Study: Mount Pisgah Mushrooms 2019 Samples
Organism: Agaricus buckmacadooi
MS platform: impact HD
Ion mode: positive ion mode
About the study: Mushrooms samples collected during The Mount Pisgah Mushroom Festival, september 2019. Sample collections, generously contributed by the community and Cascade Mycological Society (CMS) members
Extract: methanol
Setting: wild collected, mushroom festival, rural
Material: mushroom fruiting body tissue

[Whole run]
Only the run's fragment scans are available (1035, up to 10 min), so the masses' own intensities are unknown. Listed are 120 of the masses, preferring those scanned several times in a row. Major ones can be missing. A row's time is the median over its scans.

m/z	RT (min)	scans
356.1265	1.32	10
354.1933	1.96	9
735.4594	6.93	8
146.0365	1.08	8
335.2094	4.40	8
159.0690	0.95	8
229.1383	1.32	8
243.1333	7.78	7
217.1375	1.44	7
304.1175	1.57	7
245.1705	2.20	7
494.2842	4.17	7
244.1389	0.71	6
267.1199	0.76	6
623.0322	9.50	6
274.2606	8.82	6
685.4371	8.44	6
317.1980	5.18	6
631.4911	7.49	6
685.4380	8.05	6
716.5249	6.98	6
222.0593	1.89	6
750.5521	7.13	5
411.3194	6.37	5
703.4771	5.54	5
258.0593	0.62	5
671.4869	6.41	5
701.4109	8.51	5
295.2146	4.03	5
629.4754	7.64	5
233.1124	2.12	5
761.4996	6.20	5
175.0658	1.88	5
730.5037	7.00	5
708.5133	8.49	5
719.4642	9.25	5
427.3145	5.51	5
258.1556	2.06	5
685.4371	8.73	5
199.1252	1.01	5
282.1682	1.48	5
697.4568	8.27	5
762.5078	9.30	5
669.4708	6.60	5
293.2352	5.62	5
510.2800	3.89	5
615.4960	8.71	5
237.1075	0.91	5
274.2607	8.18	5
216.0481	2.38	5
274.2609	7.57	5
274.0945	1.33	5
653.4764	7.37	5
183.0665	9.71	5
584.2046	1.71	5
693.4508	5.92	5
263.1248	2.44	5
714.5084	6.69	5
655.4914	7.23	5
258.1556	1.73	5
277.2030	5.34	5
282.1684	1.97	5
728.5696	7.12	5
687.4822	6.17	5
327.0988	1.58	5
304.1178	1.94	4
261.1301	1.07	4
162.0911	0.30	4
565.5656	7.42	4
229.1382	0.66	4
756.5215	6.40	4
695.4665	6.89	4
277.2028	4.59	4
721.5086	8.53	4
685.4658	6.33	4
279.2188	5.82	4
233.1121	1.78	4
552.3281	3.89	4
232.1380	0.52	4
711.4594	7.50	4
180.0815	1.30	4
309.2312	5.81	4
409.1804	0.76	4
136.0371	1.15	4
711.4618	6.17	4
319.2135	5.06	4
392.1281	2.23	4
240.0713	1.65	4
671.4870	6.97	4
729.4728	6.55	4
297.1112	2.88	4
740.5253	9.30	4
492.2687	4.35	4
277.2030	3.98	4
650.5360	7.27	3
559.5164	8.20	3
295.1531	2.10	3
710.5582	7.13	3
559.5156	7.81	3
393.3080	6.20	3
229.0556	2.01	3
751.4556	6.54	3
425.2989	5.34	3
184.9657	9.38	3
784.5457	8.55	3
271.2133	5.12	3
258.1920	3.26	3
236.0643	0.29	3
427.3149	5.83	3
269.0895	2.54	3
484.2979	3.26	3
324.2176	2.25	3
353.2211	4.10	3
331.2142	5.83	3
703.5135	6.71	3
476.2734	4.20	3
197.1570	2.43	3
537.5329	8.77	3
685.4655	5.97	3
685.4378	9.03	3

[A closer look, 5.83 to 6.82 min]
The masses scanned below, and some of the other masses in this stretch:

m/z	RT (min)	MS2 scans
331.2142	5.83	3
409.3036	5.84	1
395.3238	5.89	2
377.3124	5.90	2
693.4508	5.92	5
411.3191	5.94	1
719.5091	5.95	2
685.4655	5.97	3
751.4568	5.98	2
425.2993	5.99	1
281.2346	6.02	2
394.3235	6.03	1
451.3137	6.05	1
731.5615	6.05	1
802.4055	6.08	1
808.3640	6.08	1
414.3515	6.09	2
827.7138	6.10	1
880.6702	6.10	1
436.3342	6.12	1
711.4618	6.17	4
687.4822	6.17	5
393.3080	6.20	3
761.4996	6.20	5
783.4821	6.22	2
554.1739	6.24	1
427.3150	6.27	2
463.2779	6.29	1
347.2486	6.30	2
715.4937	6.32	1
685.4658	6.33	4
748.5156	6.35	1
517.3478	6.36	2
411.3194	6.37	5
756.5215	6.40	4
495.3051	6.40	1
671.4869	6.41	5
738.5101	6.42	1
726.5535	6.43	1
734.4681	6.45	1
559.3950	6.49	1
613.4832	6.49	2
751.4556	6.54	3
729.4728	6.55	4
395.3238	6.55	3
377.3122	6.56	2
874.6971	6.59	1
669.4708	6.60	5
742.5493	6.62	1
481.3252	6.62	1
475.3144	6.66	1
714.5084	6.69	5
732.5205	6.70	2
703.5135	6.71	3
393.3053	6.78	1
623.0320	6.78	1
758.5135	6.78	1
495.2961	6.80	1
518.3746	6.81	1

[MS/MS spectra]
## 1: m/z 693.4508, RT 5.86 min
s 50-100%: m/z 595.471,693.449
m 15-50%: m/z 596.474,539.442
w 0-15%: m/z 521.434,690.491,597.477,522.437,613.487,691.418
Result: Tentative composition C39H66O8P+. A better scan would help confirm this. (p = 0.86).
Assigned peaks:
- 693.449 precursor
- 595.471 C39H63O4+ (H3PO4 lost)

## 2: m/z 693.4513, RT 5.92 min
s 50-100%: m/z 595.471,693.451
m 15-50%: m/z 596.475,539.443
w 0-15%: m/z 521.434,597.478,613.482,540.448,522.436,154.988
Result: C39H66O8P+; most likely C39H65O8P as [M+H]+. No structure assigned. A better scan would help confirm this. (p = 0.70).
Assigned peaks:
- 693.451 precursor
- 613.482 C39H65O5+ (HPO3 lost)
- 595.471 C39H63O4+ (H3PO4 lost)

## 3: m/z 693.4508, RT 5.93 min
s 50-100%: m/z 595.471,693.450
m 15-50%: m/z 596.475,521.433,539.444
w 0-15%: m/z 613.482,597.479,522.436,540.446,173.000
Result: C39H66O8P+; most likely C39H65O8P as [M+H]+. No structure assigned. A better scan would help confirm this. (p = 0.71).
Assigned peaks:
- 693.450 precursor
- 613.482 C39H65O5+ (HPO3 lost)
- 595.471 C39H63O4+ (H3PO4 lost)
- 173.000 C6H6O4P+

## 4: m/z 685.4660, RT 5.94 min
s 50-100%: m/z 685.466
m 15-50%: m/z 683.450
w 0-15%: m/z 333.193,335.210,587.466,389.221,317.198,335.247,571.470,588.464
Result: Ranked ion formulas (unconfirmed): C33H71N2O8P2+ 0.10.

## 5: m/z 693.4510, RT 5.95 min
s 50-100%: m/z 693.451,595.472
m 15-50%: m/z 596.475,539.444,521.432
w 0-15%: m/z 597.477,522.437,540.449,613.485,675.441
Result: C39H66O8P+; most likely C39H65O8P as [M+H]+. No structure assigned. A better scan would help confirm this. (p = 0.71).
Assigned peaks:
- 693.451 precursor
- 675.441 C39H64O7P+ (H2O lost)
- 613.485 C39H65O5+ (HPO3 lost)
- 595.472 C39H63O4+ (H3PO4 lost)

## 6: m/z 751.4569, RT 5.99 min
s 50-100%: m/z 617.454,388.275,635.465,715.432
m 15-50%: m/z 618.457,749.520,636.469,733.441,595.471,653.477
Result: Mass differences fit 2 H2O to 715.432, H3PO4 to 653.477.

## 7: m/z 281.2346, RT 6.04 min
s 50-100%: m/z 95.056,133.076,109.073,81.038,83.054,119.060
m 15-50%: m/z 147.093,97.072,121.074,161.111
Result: Unknown.

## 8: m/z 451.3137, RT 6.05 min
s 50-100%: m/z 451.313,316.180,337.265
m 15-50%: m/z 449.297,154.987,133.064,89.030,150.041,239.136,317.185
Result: Unassigned.

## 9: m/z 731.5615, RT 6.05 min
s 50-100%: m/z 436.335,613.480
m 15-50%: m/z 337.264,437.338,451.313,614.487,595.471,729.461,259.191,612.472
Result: Unassigned.

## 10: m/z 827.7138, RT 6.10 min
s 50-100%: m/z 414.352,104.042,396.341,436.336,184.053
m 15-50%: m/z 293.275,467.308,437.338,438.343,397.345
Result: Tentative composition C53H95O6+.

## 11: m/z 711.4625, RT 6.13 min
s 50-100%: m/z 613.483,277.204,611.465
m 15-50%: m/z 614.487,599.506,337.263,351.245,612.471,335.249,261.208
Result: Mass differences fit H3PO4 to 613.483.

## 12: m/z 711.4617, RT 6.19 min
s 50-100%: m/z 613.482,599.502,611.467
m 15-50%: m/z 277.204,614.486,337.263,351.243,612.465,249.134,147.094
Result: Mass differences fit H3PO4 to 613.482.

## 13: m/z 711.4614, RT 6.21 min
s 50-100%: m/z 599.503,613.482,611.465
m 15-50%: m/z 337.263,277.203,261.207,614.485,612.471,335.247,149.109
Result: Mass differences fit H3PO4 to 613.482.

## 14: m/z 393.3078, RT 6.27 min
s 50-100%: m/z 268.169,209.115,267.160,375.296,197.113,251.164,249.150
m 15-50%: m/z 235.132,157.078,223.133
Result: Mass differences fit H2O to 375.296.

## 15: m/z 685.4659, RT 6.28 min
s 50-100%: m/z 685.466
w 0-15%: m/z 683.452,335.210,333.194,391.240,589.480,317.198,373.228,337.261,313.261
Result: No annotation.

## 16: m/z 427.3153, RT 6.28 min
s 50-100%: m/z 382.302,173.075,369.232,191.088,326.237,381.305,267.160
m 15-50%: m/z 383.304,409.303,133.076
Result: Mass differences fit H2O to 409.303. Low-mass fragments fit 133.076 C8H9N2+.

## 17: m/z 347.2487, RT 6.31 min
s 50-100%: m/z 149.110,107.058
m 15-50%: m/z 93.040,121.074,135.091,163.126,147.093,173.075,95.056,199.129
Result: Low-mass fragments fit 135.091 C8H11N2+.

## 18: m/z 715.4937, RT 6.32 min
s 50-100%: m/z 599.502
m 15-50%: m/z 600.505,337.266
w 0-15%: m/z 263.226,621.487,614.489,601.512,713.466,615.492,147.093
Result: Tentative composition C39H72O9P+. This ion alone may not settle the call. Some main peaks are unassigned, so the spectrum may be mixed.

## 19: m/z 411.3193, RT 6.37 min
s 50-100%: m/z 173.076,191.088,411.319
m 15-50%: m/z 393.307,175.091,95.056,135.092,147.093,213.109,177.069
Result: Mass differences fit H2O to 393.307. Low-mass fragments fit 135.092 C8H11N2+.

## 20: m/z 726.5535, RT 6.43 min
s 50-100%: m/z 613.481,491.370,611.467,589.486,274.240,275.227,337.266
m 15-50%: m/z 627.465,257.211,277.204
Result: Tentative composition C41H76NO9+. A better scan would help confirm this.

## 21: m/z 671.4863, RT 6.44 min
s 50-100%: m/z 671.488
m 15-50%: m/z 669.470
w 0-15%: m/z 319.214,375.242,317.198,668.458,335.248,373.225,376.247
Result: No annotation.

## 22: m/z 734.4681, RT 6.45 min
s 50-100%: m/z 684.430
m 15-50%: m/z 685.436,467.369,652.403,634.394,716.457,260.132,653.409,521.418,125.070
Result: Mass differences fit H2O to 716.457.

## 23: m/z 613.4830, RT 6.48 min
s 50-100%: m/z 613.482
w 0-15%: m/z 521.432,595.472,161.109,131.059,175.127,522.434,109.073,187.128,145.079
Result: Mass differences fit H2O to 595.472.

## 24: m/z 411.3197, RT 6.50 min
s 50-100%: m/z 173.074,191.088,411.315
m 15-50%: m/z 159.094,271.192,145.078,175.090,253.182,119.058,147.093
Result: Not annotated.

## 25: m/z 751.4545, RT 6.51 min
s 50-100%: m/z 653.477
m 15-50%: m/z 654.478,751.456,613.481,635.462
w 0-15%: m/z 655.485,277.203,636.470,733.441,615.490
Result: Tentative composition C39H69NaO10P+. This ion alone may not settle the call. (p = 0.60).
Assigned peaks:
- 751.456 precursor
- 733.441 C39H67NaO9P+ (H2O lost)
- 653.477 C39H66NaO6+ (H3PO4 lost)
- 613.481 C37H66NaO5+

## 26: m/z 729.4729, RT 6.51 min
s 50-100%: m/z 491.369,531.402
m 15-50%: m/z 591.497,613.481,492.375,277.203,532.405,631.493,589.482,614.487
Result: Tentative composition C39H70O10P+. This ion alone may not settle the call. (p = 0.60).
Assigned peaks:
- 631.493 C39H67O6+ (H3PO4 lost)
- 591.497 C37H67O5+
- 589.482 C37H65O5+
- 531.402 C33H55O5+

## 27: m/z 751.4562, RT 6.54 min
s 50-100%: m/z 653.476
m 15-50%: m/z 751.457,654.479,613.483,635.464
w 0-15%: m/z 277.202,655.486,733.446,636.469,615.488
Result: Ion C36H61ClFN10O4+; neutral C36H60ClFN10O4, RDBE 11; structure open.
Assigned peaks:
- 751.457 precursor
- 733.446 C36H59ClFN10O3+ (H2O lost)
- 655.486 C35H61N9O3+•
- 653.476 C35H58FN10O+ (CH3ClO3 lost)
- 613.483 C33H58FN10+

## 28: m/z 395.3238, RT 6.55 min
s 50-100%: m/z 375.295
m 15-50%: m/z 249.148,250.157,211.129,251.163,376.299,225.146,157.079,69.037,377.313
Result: Mass differences fit H2O to 377.313.

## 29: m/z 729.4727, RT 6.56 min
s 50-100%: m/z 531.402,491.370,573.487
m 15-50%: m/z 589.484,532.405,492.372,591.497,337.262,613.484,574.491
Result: Tentative composition C39H70O10P+. This ion alone may not settle the call. (p = 0.62).
Assigned peaks:
- 591.497 C37H67O5+
- 589.484 C37H65O5+
- 573.487 C37H65O4+
- 531.402 C33H55O5+

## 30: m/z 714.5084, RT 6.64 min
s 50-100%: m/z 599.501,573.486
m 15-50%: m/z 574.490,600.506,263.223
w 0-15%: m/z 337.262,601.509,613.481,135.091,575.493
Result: Lipid: PE 34:3 (C39H72NO8P, [M+H]+).
Assigned peaks:
- 573.486 C37H65O4+
- 337.262 C20H35NO3+•
- 263.223 C17H29NO+•

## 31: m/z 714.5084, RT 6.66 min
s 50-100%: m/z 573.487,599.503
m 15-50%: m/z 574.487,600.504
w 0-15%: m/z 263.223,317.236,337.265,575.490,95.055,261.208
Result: Fragments are those of a phosphatidylethanolamine. Mass fits PE 34:3, C39H72NO8P, as [M+H]+.
Assigned peaks:
- 573.487 C37H65O4+
- 317.236 C20H31NO2+•
- 263.223 C14H31O4+

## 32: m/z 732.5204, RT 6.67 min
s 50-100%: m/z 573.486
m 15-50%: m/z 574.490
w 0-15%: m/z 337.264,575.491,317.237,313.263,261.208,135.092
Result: Tentative composition C39H75NO9P+. This ion alone may not settle the call. (p = 0.89).
Assigned peaks:
- 573.486 C37H65O4+

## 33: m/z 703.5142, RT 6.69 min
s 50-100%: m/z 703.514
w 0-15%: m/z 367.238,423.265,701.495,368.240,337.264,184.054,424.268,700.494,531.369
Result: Tentative composition C38H73NO8P+. What was isolated is the M+1 isotope of that ion.

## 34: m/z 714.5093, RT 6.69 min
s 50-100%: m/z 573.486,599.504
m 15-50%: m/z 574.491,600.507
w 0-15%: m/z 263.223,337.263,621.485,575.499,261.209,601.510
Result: PE 34:3, C39H72NO8P, [M+H]+; phosphatidylethanolamine by its class-specific fragments.
Assigned peaks:
- 621.485 C34H70O7P+ (C5H3NO lost)
- 573.486 C37H65O4+
- 263.223 C14H31O4+
- 261.209 C17H27NO+•

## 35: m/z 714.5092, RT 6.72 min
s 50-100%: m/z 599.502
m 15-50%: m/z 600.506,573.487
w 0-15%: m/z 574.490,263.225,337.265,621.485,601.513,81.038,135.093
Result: C39H73NO8P+; most likely C39H72NO8P as [M+H]+. No structure assigned. (p = 0.76).
Assigned peaks:
- 621.485 C34H70O7P+ (C5H3NO lost)
- 573.487 C37H65O4+
- 263.225 C17H29NO+•

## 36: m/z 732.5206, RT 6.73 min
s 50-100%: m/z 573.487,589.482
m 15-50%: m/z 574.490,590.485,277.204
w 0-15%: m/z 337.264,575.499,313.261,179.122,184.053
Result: Tentative composition C39H75NO9P+. This ion alone may not settle the call. (p = 0.73).
Assigned peaks:
- 589.482 C37H65O5+
- 573.487 C37H65O4+
- 277.204 C17H27NO2+•

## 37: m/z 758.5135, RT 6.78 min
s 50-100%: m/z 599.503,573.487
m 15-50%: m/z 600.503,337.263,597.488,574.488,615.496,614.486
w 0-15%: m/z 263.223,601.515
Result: No confident match or formula.

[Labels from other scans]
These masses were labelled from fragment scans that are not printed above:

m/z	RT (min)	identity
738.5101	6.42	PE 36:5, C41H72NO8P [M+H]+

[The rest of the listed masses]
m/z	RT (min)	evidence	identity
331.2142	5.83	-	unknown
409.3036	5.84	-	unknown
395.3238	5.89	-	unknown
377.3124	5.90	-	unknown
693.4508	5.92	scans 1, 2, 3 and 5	probably C39H65O8P [M+H]+
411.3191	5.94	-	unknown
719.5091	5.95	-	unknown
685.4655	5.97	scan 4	unknown
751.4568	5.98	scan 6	unknown
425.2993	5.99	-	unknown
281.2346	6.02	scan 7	unknown
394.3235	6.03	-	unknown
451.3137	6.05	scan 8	unknown
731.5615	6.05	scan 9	unknown
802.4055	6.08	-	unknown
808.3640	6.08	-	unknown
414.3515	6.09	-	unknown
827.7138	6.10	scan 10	tentatively C53H95O6+
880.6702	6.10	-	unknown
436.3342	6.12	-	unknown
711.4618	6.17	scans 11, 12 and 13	unknown
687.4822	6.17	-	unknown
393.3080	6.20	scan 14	unknown
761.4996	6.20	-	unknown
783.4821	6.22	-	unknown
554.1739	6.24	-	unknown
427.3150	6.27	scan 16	unknown
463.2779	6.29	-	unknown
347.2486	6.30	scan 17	unknown
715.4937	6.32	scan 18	tentatively C39H72O9P+ (the spectrum may be mixed)
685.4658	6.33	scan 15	unknown
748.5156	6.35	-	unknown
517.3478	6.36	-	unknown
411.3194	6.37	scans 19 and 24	unknown
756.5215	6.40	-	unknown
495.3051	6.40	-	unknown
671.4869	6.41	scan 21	unknown
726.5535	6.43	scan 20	tentatively C41H76NO9+
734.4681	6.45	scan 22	unknown
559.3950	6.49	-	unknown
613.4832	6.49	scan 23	unknown
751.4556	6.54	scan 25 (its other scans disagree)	tentatively C39H69NaO10P+
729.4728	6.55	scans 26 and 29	tentatively C39H70O10P+
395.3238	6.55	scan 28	unknown
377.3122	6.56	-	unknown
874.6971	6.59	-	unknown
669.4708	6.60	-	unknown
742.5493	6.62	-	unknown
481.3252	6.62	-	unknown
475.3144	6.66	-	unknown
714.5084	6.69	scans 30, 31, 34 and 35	PE 34:3, C39H72NO8P [M+H]+
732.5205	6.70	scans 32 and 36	tentatively C39H75NO9P+
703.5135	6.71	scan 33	perhaps an isotope peak of C38H73NO8P+
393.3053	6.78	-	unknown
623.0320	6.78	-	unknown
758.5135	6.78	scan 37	unknown
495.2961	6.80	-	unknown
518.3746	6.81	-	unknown